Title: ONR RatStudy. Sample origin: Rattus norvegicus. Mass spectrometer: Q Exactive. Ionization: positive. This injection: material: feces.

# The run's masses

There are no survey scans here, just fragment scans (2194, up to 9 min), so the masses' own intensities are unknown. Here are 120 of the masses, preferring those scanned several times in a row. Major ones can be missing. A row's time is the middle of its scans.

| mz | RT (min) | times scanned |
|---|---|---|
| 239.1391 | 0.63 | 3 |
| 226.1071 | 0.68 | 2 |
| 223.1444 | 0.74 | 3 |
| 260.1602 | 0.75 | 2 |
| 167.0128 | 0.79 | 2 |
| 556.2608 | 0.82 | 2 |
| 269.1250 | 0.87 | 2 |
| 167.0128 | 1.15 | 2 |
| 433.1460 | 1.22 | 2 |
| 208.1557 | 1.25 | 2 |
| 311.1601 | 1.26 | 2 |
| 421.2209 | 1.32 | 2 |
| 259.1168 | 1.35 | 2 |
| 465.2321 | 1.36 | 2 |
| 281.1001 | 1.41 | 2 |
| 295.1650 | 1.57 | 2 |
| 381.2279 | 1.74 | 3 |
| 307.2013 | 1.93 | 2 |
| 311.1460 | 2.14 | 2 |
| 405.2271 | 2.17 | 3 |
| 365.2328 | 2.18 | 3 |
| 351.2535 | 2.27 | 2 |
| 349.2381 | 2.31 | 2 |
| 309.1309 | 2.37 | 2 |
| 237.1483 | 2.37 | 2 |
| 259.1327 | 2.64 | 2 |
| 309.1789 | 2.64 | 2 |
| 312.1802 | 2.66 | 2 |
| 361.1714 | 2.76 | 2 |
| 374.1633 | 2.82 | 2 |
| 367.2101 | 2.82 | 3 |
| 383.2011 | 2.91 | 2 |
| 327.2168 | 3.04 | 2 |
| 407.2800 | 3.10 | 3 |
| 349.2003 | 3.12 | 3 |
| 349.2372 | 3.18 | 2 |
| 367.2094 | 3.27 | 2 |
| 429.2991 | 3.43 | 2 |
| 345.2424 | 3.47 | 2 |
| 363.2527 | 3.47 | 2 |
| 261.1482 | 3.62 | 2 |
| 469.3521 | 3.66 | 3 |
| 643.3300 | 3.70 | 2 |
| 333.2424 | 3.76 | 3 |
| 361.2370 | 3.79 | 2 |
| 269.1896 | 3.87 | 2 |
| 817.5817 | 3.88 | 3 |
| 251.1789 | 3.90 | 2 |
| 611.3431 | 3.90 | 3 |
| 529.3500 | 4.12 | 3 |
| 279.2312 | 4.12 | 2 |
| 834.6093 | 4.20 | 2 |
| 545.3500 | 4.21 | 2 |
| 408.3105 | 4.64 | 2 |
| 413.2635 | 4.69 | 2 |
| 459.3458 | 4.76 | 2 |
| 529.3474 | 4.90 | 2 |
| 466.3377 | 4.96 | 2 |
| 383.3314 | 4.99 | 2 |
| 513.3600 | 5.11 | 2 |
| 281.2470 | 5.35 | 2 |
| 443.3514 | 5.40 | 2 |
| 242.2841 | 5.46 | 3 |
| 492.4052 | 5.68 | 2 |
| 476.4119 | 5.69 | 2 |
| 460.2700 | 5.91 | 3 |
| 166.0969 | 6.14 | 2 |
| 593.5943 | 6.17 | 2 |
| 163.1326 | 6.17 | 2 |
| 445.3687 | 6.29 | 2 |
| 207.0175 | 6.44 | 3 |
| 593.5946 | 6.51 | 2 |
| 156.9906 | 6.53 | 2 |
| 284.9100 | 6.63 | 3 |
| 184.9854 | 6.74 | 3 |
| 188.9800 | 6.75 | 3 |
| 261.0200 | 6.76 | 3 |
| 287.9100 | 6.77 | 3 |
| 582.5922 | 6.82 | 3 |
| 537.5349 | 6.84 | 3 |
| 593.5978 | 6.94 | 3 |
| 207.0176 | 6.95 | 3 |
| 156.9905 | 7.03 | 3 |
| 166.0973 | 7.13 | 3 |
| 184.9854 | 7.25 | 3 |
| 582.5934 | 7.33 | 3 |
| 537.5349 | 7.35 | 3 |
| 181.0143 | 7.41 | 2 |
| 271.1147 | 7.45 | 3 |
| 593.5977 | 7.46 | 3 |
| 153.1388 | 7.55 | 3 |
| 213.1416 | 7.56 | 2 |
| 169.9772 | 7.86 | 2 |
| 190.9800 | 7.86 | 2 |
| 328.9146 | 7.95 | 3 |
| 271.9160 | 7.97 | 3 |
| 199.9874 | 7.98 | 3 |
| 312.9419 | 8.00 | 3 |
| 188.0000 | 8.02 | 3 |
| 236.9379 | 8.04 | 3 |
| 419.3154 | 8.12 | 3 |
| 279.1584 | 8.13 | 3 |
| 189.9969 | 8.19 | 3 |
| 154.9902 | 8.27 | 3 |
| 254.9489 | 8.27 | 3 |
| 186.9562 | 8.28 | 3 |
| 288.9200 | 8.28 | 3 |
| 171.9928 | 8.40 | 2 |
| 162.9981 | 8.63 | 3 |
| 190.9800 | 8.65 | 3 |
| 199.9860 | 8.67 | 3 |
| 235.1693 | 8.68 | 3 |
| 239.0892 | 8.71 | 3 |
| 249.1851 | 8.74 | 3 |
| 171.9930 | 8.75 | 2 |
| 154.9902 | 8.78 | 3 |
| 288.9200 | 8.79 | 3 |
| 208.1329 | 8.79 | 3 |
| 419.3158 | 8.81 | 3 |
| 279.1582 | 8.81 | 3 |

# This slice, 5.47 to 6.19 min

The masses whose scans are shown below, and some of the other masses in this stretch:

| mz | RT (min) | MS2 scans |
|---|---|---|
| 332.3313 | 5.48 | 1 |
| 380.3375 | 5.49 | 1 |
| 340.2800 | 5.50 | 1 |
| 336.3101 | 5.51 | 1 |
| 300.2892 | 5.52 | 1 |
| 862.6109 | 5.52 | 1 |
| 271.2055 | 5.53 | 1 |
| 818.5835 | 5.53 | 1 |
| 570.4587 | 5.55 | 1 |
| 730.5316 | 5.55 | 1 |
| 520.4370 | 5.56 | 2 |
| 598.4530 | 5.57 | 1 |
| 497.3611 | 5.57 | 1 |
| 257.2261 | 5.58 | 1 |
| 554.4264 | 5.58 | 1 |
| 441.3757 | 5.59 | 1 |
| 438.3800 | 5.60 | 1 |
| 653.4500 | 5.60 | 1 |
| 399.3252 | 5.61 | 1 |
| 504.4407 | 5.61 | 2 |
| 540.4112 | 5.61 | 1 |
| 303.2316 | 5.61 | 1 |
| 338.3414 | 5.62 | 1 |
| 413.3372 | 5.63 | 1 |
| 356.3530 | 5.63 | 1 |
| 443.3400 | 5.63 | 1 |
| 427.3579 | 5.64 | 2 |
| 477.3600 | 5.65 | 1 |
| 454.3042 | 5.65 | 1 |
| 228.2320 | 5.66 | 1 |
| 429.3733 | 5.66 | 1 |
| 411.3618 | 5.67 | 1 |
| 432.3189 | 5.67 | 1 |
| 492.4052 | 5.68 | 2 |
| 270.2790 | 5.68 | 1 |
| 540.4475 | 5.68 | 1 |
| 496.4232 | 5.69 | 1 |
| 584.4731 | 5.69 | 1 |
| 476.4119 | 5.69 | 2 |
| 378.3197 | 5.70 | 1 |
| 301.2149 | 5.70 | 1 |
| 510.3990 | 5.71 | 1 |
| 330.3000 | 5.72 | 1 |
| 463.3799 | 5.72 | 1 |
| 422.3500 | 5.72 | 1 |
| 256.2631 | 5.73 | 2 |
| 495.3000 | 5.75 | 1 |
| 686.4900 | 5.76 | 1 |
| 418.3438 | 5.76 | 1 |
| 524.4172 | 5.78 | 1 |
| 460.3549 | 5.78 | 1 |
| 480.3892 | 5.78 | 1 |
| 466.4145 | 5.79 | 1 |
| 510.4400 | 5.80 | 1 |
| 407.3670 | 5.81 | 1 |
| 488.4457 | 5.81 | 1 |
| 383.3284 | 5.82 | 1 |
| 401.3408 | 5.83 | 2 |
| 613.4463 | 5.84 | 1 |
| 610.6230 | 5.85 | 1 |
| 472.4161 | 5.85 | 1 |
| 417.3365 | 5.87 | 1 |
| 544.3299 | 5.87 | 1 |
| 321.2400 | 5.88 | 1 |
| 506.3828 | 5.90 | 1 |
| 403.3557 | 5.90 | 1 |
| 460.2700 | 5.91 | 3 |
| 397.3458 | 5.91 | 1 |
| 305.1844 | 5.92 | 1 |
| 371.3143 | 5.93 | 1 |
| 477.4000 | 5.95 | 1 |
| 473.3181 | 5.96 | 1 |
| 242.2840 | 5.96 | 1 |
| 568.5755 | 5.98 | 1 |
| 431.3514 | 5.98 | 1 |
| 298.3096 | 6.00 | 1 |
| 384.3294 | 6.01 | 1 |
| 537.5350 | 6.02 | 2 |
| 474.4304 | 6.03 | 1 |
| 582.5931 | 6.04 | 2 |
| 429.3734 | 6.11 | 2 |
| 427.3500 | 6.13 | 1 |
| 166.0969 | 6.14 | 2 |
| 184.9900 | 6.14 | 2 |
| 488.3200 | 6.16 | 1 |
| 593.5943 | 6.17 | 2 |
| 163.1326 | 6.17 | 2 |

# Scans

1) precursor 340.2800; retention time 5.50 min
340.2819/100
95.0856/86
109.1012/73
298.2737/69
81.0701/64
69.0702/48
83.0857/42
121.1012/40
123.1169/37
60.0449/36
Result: Fragments with one fitting formula: 123.1169 C9H15+, 109.1012 C8H13+, 95.0856 C7H11+, 83.0857 C6H11+, 81.0701 C6H9+, 69.0702 C5H9+, 60.0449 C2H6NO+. No formula scored well. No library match.

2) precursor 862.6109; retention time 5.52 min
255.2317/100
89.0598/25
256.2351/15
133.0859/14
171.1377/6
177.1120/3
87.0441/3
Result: [M+NH4]+ of C42H84O16; probably CCCCCCCCCCCCCC(=O)OCCOCCOCCOCCOCCOCCOCCOCCOCCOCCOCCOCCOCCOCCO or a near isomer. Likely class: Fatty Acyls.
Peaks:
255.2317 C16H31O2+
171.1377 C10H19O2+
133.0859 C6H13O3+
89.0598 C4H9O2+

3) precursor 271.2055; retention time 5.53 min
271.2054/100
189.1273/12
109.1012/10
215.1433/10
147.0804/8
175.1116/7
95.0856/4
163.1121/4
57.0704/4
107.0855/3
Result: Composition C19H27O+; not identified further.
Peaks:
271.2054 C19H27O+ (precursor)
215.1433 C15H19O+ (C4H8 lost)
189.1273 C13H17O+ (C6H10 lost)
175.1116 C12H15O+ (C7H12 lost)
163.1121 C11H15O+
147.0804 C10H11O+
109.1012 C8H13+
107.0855 C8H11+
95.0856 C7H11+
57.0704 C4H9+

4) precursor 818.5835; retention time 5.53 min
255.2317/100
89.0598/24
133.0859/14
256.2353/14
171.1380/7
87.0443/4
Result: [M+NH4]+ of C40H80O15; probably CCCCCCCCCCCCCC(=O)OCCOCCOCCOCCOCCOCCOCCOCCOCCOCCOCCOCCOCCO or a near isomer. Likely class: Fatty Acyls.
Peaks:
255.2317 C16H31O2+
171.1380 C10H19O2+
133.0859 C6H13O3+
89.0598 C4H9O2+

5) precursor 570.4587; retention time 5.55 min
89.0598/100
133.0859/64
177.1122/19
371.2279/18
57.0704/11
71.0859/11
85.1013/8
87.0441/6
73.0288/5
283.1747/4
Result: Ion C29H64NO9+, likely [M+NH4]+ of C29H60O9; structure open. Likely class: Organooxygen compounds.
Ranked candidates for C29H60O9 [M+NH4]+:
CCCCCCCCCCCC(C)OCCOCCOCCOCCOCCOCCOCCOCCO, p=26%
CCCCCCCCCCCCCOCCOCCOCCOCCOCCOCCOCCOCCO, p=14%
CCCCCCCCCCC(CC)OCCOCCOCCOCCOCCOCCOCCOCCO (in silico), p=4%
CCCCCCC(CCCCCC)OCCOCCOCCOCCOCCOCCOCCOCCO (in silico), p=3%
not listed, p=53%
Peaks:
371.2279 C16H35O9+
177.1122 C8H17O4+
133.0859 C6H13O3+
89.0598 C4H9O2+
87.0441 C4H7O2+
85.1013 C6H13+
73.0288 C3H5O2+
71.0859 C5H11+
57.0704 C4H9+

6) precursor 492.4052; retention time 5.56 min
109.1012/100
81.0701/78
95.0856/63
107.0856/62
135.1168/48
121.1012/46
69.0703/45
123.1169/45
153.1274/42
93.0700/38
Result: Ion C30H54NO4+, likely [M+NH4]+ of C30H50O4; structure open. Likely class: Prenol lipids.
Peaks:
153.1274 C10H17O+
135.1168 C10H15+
123.1169 C9H15+
109.1012 C8H13+
107.0856 C8H11+
95.0856 C7H11+
93.0700 C7H9+
81.0701 C6H9+
69.0703 C5H9+

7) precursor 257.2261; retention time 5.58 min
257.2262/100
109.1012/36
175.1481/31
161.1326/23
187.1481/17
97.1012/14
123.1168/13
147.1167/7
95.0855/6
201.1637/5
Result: Composition C19H29+; not identified further.
Peaks:
257.2262 C19H29+ (precursor)
201.1637 C15H21+ (C4H8 lost)
187.1481 C14H19+ (C5H10 lost)
175.1481 C13H19+ (C6H10 lost)
161.1326 C12H17+ (C7H12 lost)
147.1167 C11H15+
123.1168 C9H15+
109.1012 C8H13+
97.1012 C7H13+
95.0855 C7H11+

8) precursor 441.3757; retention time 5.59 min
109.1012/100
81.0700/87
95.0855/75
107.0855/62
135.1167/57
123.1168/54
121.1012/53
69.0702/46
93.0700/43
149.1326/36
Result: Ion C30H49O2+, likely [M+H]+ of C30H48O2; structure open. Likely class: Prenol lipids.
Ranked candidates for C30H48O2 [M+H]+:
allobetulone, CC1(C)CCC23CCC4(C)C(CCC5C6(C)CCC(=O)C(C)(C)C6CCC54C)C2C1OC3, p=8%
Canophyllal, CC1C(=O)CCC2C1(C)CCC1C2(C)CCC2(C)C3CC(C)(C)CCC3(C=O)CCC12C, p=6%
not listed, p=86%
Peaks:
149.1326 C11H17+
135.1167 C10H15+
123.1168 C9H15+
109.1012 C8H13+
107.0855 C8H11+
95.0855 C7H11+
93.0700 C7H9+
81.0700 C6H9+
69.0702 C5H9+

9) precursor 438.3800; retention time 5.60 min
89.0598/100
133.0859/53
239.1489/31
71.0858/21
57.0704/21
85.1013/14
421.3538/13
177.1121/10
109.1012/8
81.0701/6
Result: Ion C23H52NO6+, likely [M+NH4]+ of C23H48O6; structure open. Likely class: Organooxygen compounds.
Ranked candidates for C23H48O6 [M+NH4]+:
2-[2-[2-[2-(2-tridecoxyethoxy)ethoxy]ethoxy]ethoxy]ethanol, CCCCCCCCCCCCCOCCOCCOCCOCCOCCO, p=49%
not listed, p=51%
Peaks:
421.3538 C23H49O6+ (NH3 lost)
239.1489 C10H23O6+
109.1012 C8H13+
85.1013 C6H13+
81.0701 C6H9+
71.0858 C5H11+
57.0704 C4H9+

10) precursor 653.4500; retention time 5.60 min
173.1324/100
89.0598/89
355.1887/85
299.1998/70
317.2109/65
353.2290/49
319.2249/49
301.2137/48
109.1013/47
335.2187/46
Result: Fragments with one fitting formula: 173.1324 C13H17+, 109.1013 C8H13+, 89.0598 C4H9O2+. No formula scored well. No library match.

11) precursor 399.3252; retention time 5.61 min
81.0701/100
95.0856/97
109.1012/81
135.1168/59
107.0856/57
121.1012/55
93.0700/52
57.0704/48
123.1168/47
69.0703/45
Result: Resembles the [M+H-H2O]+ spectrum of 24(S)-hydroxycholesterol (CC(C)C(O)CCC(C)C1CCC2C3CC=C4CC(O)CCC4(C)C3CCC12C, m/z 385.3465); the precursor differs by +O -H2. 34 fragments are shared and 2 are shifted. That gives C27H43O2+. Probably CH2 oxidized to a carbonyl; the site is not known. The formula is firmer than the structure.
Peaks:
135.1168 C10H15+
123.1168 C9H15+
109.1012 C8H13+
107.0856 C8H11+
95.0856 C7H11+
93.0700 C7H9+
81.0701 C6H9+
69.0703 C5H9+
57.0704 C4H9+

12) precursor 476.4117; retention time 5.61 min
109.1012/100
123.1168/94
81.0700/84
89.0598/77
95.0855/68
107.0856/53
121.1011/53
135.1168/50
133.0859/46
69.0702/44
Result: Ion C30H54NO3+, likely [M+NH4]+ of C30H50O3; structure open. Likely class: Prenol lipids.
Peaks:
135.1168 C10H15+
123.1168 C9H15+
109.1012 C8H13+
107.0856 C8H11+
95.0855 C7H11+
81.0700 C6H9+
69.0702 C5H9+

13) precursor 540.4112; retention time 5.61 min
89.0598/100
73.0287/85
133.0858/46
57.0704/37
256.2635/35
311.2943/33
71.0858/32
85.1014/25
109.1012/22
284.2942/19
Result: Best ion formula, uncertain: C27H58NO9+.
Peaks:
284.2942 C18H38NO+
256.2635 C16H34NO+
133.0858 C6H13O3+
109.1012 C8H13+
89.0598 C4H9O2+
85.1014 C6H13+
73.0287 C3H5O2+
71.0858 C5H11+
57.0704 C4H9+

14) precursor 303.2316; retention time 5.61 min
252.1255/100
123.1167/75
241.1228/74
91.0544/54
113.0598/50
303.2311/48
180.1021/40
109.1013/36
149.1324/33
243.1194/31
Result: Composition C20H31O2+; not identified further.
Ranked candidates for C20H30O2 [M+H]+:
C=CC1(C)C=C2CCC3C(C)(C(=O)O)CCCC3(C)C2CC1, p=7%
(5xi,9xi,13alpha)-Pimara-7,15-dien-18-oic acid, C=CC1(C)CCC2C(=CCC3C(C)(C(=O)O)CCCC23C)C1, p=6%
C=CC1CC2C(C)(C(=O)O)CCCC2(C)C2CCC(C)=CC12, p=3%
not listed, p=84%
Peaks:
303.2311 C20H31O2+ (precursor)
149.1324 C11H17+
123.1167 C9H15+
113.0598 C6H9O2+
109.1013 C8H13+
91.0544 C7H7+

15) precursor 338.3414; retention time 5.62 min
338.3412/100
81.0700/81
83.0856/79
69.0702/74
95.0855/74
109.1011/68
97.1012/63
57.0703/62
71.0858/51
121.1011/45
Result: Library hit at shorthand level: FA 22:1 amide | C22H43NO | [M+H]+. Compound class: fatty acid amide.
Peaks:
338.3412 C22H44NO+ (precursor)
109.1011 C8H13+
97.1012 C7H13+
95.0855 C7H11+
83.0856 C6H11+
81.0700 C6H9+
71.0858 C5H11+
69.0702 C5H9+
57.0703 C4H9+

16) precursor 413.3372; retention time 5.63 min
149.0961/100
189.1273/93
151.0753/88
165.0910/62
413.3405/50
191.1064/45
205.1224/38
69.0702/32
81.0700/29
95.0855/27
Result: Ion C23H45N2O4+; neutral C23H44N2O4, RDBE 3; structure open.
Peaks:
413.3405 C23H45N2O4+ (precursor)
205.1224 C13H17O2+
191.1064 C12H15O2+
189.1273 C13H17O+
165.0910 C10H13O2+
151.0753 C9H11O2+
149.0961 C10H13O+
95.0855 C7H11+
81.0700 C6H9+
69.0702 C5H9+

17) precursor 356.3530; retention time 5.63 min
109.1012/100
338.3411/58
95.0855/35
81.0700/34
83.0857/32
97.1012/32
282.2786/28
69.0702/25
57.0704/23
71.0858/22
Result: Ion C22H46NO2+, likely [M+H]+ of C22H45NO2; structure open.
Peaks:
338.3411 C22H44NO+ (H2O lost)
282.2786 C18H36NO+ (C4H10O lost)
109.1012 C8H13+
97.1012 C7H13+
95.0855 C7H11+
83.0857 C6H11+
81.0700 C6H9+
71.0858 C5H11+
69.0702 C5H9+
57.0704 C4H9+

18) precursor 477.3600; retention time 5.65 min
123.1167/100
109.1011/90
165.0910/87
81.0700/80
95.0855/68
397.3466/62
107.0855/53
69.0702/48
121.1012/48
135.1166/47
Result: Ion C29H49O5+, likely [M+H]+ of C29H48O5; structure open. Likely class: Prenol lipids. This scan alone may not settle the call.
Ranked candidates for C29H48O5 [M+H]+:
CC1=C(C)C(=O)C(CCC(C)(O)CCCC(C)CCCC(C)CCCC(C)C(=O)O)=C(C)C1=O, p=16%
not listed, p=84%
Peaks:
397.3466 C28H45O+ (CH4O4 lost)
165.0910 C10H13O2+
135.1166 C10H15+
123.1167 C9H15+
109.1011 C8H13+
107.0855 C8H11+
95.0855 C7H11+
81.0700 C6H9+
69.0702 C5H9+

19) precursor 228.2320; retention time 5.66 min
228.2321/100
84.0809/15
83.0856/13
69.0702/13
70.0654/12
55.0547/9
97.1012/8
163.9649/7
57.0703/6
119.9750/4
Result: Composition C14H30NO+; not identified further.
Peaks:
228.2321 C14H30NO+ (precursor)
97.1012 C7H13+
84.0809 C5H10N+
83.0856 C6H11+
70.0654 C4H8N+
69.0702 C5H9+
57.0703 C4H9+
55.0547 C4H7+

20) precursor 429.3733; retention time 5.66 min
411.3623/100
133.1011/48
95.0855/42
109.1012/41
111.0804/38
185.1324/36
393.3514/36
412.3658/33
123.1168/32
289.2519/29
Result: Composition C29H49O2+; not identified further. Likely class: Steroids and steroid derivatives.
Peaks:
411.3623 C29H47O+ (H2O lost)
393.3514 C29H45+ (2 H2O lost)
289.2519 C20H33O+
185.1324 C14H17+
133.1011 C10H13+
123.1168 C9H15+
111.0804 C7H11O+
109.1012 C8H13+
95.0855 C7H11+

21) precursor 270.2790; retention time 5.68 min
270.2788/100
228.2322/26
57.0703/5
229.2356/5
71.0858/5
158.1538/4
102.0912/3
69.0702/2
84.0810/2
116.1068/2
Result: Ion C17H36NO+, likely [M+H]+ of C17H35NO; structure open.
Peaks:
270.2788 C17H36NO+ (precursor)
228.2322 C14H30NO+ (C3H6 lost)
158.1538 C9H20NO+
116.1068 C6H14NO+
102.0912 C5H12NO+
84.0810 C5H10N+
71.0858 C5H11+
69.0702 C5H9+
57.0703 C4H9+

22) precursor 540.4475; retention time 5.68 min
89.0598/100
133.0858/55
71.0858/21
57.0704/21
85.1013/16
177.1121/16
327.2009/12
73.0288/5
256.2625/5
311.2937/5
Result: Ion C28H62NO8+, likely [M+NH4]+ of C28H58O8; structure open. Likely class: Organooxygen compounds.
Ranked candidates for C28H58O8 [M+NH4]+:
CCCCCCCCCCCCCCOCCOCCOCCOCCOCCOCCOCCO, p=48%
not listed, p=52%
Peaks:
327.2009 C14H31O8+
256.2625 C16H34NO+
85.1013 C6H13+
73.0288 C3H5O2+
71.0858 C5H11+
57.0704 C4H9+

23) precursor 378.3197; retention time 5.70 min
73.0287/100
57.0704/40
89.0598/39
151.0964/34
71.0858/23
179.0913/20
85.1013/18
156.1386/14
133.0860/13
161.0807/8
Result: Ion C20H44NO5+, likely [M+NH4]+ of C20H40O5; structure open.
Ranked candidates for C20H40O5 [M+NH4]+:
CCCCCCCCCCCCCOCCOCCOCCOC=O (in silico), p=17%
not listed, p=83%
Peaks:
179.0913 C7H15O5+
161.0807 C7H13O4+
156.1386 C9H18NO+
151.0964 C6H15O4+
85.1013 C6H13+
73.0287 C3H5O2+
71.0858 C5H11+
57.0704 C4H9+

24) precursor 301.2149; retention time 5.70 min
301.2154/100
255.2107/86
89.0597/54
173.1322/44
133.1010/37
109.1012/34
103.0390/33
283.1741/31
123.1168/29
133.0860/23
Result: Composition C20H29O2+; not identified further. Likely class: Prenol lipids.
Peaks:
301.2154 C20H29O2+ (precursor)
255.2107 C19H27+ (CH2O2 lost)
173.1322 C13H17+
133.1010 C10H13+
123.1168 C9H15+
109.1012 C8H13+

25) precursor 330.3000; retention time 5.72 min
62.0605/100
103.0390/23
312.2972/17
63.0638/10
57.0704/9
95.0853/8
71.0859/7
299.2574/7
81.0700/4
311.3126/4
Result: Composition C19H40NO3+; not identified further.
Peaks:
299.2574 C18H35O3+ (CH5N lost)
103.0390 C4H7O3+
95.0853 C7H11+
81.0700 C6H9+
71.0859 C5H11+
62.0605 C2H8NO+
57.0704 C4H9+

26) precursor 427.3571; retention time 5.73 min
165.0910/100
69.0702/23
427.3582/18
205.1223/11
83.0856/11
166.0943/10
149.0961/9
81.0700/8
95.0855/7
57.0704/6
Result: Composition C29H47O2+; not identified further. Likely class: Prenol lipids.
Peaks:
427.3582 C29H47O2+ (precursor)
205.1223 C13H17O2+
165.0910 C10H13O2+
149.0961 C10H13O+
95.0855 C7H11+
83.0856 C6H11+
81.0700 C6H9+
69.0702 C5H9+
57.0704 C4H9+

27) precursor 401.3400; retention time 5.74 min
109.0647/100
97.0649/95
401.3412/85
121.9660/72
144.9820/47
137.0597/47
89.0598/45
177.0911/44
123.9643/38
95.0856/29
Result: Composition C27H45O2+; not identified further. Likely class: Steroids and steroid derivatives.
Ranked candidates for C27H44O2 [M+H]+:
Calcidiol, C=C1CCC(O)CC1=CC=C1CCCC2(C)C1CCC2C(C)CCCC(C)(C)O, p=10%
CC(C)CC(O)CC(C)C1CCC2C3CCC4=CC(=O)CCC4(C)C3CCC12C, p=9%
CCC(CCC(C)(C)O)C1CCC2C3CCC4=CC(=O)CCC4(C)C3CCC12C, p=8%
CC(C)CCC(O)C(C)C1CCC2C3CCC4=CC(=O)CCC4(C)C3CCC12C, p=5%
not listed, p=68%
Peaks:
401.3412 C27H45O2+ (precursor)
177.0911 C11H13O2+
137.0597 C8H9O2+
109.0647 C7H9O+
97.0649 C6H9O+
95.0856 C7H11+

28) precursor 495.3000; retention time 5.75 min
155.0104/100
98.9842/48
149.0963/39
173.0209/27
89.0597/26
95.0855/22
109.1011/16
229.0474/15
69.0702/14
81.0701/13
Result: Fragments with one fitting formula: 109.1011 C8H13+, 95.0855 C7H11+, 89.0597 C4H9O2+, 81.0701 C6H9+, 69.0702 C5H9+. No formula scored well. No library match.

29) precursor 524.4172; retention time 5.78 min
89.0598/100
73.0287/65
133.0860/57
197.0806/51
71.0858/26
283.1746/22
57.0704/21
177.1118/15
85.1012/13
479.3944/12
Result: Ion C27H58NO8+, likely [M+NH4]+ of C27H54O8; structure open. Likely class: Carboxylic acids and derivatives.
Ranked candidates for C27H54O8 [M+NH4]+:
CCCCCCCCCCCCCCOCCOCCOCCOCCOCCOCCOC=O (in silico), p=14%
not listed, p=86%
Peaks:
479.3944 C26H55O7+ (CH3NO lost)
283.1746 C12H27O7+
197.0806 C10H13O4+
85.1012 C6H13+
73.0287 C3H5O2+
71.0858 C5H11+
57.0704 C4H9+

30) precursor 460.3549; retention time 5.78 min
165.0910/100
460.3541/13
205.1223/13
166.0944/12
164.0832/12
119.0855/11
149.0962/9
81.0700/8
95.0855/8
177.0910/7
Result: Ranked ion formulas (unconfirmed): C25H51NO4P+, score 0.78; C27H46N3O3+, score 0.19. Top candidate: [M+H]+ of C25H50NO4P. Assuming C25H51NO4P+: assigned product ions: 149.0962 C10H13O+, 119.0855 C9H11+, 95.0855 C7H11+, 81.0700 C6H9+. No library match.

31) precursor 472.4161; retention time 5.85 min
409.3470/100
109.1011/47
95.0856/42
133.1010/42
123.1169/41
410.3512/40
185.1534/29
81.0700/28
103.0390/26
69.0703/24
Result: Ranked ion formulas (unconfirmed): C31H54NO2+, score 0.55. Top candidate: [M+H]+ of C31H53NO2. Assuming C31H54NO2+: assigned ions: 409.3470 C29H45O+, 185.1534 C11H21O2+, 133.1010 C10H13+, 123.1169 C9H15+, 109.1011 C8H13+, 95.0856 C7H11+, 81.0700 C6H9+, 69.0703 C5H9+. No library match.

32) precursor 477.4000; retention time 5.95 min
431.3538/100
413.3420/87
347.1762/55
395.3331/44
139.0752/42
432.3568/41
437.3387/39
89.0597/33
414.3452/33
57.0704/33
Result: Fragments with one fitting formula: 89.0597 C4H9O2+, 57.0704 C4H9+. No formula scored well. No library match.

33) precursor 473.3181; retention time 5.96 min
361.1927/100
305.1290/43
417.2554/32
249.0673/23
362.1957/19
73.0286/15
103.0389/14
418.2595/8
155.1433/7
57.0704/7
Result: Ion C29H46O3P+, likely [M+H]+ of C29H45O3P; structure open. Likely class: Benzene and substituted derivatives.
Ranked candidates for C29H45O3P [M+H]+:
CC(C)(C)c1ccc(OP(C)(=O)Oc2ccc(C(C)(C)C)cc2C(C)(C)C)c(C(C)(C)C)c1, p=25%
bis(2,4-ditert-butylphenyl) methyl phosphite, COP(Oc1ccc(C(C)(C)C)cc1C(C)(C)C)Oc1ccc(C(C)(C)C)cc1C(C)(C)C, p=14%
Cc1cc(C(C)(C)C)c(OP(O)Oc2ccc(C(C)(C)C)cc2C(C)(C)C)c(C(C)(C)C)c1, p=11%
not listed, p=50%
Peaks:
417.2554 C25H38O3P+ (C4H8 lost)
361.1927 C21H30O3P+
305.1290 C17H22O3P+
249.0673 C13H14O3P+
57.0704 C4H9+

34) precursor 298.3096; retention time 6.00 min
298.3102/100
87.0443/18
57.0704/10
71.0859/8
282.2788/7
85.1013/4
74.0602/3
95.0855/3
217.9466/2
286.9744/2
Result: Ion C19H40NO+, likely [M+H]+ of C19H39NO; structure open. This scan alone may not settle the call.
Ranked candidates for C19H39NO [M+H]+:
Tridemorph, CCCCCCCCCCCCCN1CC(C)OC(C)C1, p=6%
Hexadecanoic acid propylamide, CCCCCCCCCCCCCCCC(=O)NCCC, p=4%
not listed, p=90%
Peaks:
298.3102 C19H40NO+ (precursor)
282.2788 C18H36NO+ (CH4 lost)
95.0855 C7H11+
85.1013 C6H13+
74.0602 C3H8NO+
71.0859 C5H11+
57.0704 C4H9+

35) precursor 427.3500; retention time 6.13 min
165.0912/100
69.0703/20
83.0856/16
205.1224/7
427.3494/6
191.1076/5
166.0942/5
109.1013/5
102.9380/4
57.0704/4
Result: Fragments with one fitting formula: 83.0856 C6H11+, 69.0703 C5H9+. Ranked ion formulas (unconfirmed): C24H47N2O4+, score 0.22. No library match.

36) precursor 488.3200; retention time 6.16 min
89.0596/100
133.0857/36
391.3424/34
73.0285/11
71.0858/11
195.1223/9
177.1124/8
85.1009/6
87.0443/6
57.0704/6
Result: Tentatively CCCCCCCCCCCCCCOCCOCCOCCOCCOS(=O)(=O)O or a related isomer (C22H46O8S, [M+NH4]+). Likely class: Organic sulfuric acids and derivatives.
Peaks:
391.3424 C22H47O5+ (H3NO3S lost)
195.1223 C8H19O5+
177.1124 C8H17O4+
133.0857 C6H13O3+
89.0596 C4H9O2+
87.0443 C4H7O2+
85.1009 C6H13+
73.0285 C3H5O2+
71.0858 C5H11+
57.0704 C4H9+

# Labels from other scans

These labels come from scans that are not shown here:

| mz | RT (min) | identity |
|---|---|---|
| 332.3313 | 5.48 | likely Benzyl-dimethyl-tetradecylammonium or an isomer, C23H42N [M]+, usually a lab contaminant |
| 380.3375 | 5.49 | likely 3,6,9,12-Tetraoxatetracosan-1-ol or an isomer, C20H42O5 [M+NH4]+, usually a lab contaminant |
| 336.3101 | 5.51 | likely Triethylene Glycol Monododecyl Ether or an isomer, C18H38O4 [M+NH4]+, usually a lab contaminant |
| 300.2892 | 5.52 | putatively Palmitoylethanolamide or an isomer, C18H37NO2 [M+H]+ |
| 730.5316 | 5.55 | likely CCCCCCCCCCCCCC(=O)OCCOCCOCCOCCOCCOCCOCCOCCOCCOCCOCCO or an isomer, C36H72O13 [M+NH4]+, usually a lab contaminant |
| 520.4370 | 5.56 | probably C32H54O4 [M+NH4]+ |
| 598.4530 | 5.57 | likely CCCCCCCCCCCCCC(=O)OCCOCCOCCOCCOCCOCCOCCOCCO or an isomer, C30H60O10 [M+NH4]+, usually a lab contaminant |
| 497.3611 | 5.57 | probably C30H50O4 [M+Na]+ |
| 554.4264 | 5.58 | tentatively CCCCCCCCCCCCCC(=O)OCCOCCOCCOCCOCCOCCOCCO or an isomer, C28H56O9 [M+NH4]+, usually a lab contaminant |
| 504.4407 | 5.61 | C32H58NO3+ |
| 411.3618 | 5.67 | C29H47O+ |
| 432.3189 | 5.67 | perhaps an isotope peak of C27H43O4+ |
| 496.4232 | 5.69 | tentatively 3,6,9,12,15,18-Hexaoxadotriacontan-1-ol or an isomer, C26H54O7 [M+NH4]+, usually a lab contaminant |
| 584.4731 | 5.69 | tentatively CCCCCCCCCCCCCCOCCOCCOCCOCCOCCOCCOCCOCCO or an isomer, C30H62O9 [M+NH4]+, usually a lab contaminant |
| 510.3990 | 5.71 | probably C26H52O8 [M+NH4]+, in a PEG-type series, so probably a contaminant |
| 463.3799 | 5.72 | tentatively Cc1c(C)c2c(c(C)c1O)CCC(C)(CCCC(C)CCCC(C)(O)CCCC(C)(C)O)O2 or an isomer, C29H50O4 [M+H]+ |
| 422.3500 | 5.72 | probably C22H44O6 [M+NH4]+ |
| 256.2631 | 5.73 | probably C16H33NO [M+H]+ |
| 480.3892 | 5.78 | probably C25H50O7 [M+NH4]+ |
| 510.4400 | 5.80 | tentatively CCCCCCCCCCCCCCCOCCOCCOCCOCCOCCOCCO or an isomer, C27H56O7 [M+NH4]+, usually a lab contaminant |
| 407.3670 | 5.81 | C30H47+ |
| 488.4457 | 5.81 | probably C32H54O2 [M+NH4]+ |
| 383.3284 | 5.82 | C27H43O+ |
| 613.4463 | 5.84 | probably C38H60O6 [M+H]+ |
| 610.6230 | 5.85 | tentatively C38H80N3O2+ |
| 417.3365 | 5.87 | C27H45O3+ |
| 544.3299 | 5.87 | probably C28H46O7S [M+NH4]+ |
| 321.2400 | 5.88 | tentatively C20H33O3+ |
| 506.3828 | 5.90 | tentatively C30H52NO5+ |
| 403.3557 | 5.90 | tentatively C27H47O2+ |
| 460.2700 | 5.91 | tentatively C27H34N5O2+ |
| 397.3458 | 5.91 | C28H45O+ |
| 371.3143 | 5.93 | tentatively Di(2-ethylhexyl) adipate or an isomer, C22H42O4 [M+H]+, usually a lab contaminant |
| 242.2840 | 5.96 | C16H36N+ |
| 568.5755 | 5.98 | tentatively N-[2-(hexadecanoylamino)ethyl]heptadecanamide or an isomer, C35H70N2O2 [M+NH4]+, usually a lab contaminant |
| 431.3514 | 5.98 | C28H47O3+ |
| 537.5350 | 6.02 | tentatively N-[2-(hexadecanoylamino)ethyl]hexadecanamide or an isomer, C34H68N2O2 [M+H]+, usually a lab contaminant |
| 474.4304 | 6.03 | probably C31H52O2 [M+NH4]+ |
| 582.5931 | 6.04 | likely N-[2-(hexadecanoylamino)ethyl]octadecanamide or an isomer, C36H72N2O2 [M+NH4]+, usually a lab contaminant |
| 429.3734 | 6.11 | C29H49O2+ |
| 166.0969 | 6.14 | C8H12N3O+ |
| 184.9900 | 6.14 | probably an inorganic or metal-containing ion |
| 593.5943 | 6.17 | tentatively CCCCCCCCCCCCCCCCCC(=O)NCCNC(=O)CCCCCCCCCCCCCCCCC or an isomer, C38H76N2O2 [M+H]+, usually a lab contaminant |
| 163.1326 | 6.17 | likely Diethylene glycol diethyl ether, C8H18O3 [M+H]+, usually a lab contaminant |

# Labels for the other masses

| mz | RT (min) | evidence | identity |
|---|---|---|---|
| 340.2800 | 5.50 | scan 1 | not assigned |
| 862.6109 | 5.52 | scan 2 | likely CCCCCCCCCCCCCC(=O)OCCOCCOCCOCCOCCOCCOCCOCCOCCOCCOCCOCCOCCOCCO or an isomer, C42H84O16 [M+NH4]+, usually a lab contaminant |
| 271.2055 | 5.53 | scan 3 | C19H27O+ |
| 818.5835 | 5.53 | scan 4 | likely CCCCCCCCCCCCCC(=O)OCCOCCOCCOCCOCCOCCOCCOCCOCCOCCOCCOCCOCCO or an isomer, C40H80O15 [M+NH4]+, usually a lab contaminant |
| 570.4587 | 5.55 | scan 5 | probably C29H60O9 [M+NH4]+ |
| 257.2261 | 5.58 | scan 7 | C19H29+ |
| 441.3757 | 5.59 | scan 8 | probably C30H48O2 [M+H]+ |
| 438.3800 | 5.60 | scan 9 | probably C23H48O6 [M+NH4]+ |
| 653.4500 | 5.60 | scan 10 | not assigned |
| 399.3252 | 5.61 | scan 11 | C27H43O2+ |
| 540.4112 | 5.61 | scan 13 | tentatively C27H58NO9+ |
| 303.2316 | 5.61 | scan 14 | C20H31O2+ |
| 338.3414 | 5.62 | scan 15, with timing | putatively FA 22:1 amide, C22H43NO [M+H]+, usually a lab contaminant, though it may just be [M+H-H2O]+ of the molecule that gives 356.3530 (C22H45NO2) |
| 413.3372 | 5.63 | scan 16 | C23H45N2O4+ |
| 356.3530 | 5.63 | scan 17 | probably C22H45NO2 [M+H]+ |
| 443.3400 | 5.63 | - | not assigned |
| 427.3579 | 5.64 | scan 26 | C29H47O2+ |
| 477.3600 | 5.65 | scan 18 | probably C29H48O5 [M+H]+ |
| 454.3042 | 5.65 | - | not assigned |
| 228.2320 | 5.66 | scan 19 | C14H30NO+ |
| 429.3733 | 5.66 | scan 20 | C29H49O2+ |
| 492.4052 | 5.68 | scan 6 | probably C30H50O4 [M+NH4]+ |
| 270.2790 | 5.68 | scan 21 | probably C17H35NO [M+H]+ |
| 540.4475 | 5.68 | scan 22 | probably C28H58O8 [M+NH4]+ |
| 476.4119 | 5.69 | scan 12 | probably C30H50O3 [M+NH4]+ |
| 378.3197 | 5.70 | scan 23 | probably C20H40O5 [M+NH4]+ |
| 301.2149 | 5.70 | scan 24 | C20H29O2+ |
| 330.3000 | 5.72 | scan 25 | C19H40NO3+ |
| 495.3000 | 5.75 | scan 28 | not assigned |
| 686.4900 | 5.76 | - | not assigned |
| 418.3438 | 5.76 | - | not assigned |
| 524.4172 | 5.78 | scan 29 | probably C27H54O8 [M+NH4]+ |
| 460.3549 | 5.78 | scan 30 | not assigned |
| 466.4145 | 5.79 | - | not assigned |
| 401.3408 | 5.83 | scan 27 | C27H45O2+ |
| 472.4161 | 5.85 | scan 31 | not assigned |
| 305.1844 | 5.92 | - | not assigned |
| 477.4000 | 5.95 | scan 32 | not assigned |
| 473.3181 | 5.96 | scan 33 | probably C29H45O3P [M+H]+ |
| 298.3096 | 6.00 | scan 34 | probably C19H39NO [M+H]+ |
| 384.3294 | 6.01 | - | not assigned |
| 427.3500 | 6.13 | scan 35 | not assigned |
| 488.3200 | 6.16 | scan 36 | tentatively CCCCCCCCCCCCCCOCCOCCOCCOCCOS(=O)(=O)O or an isomer, C22H46O8S [M+NH4]+, usually a lab contaminant |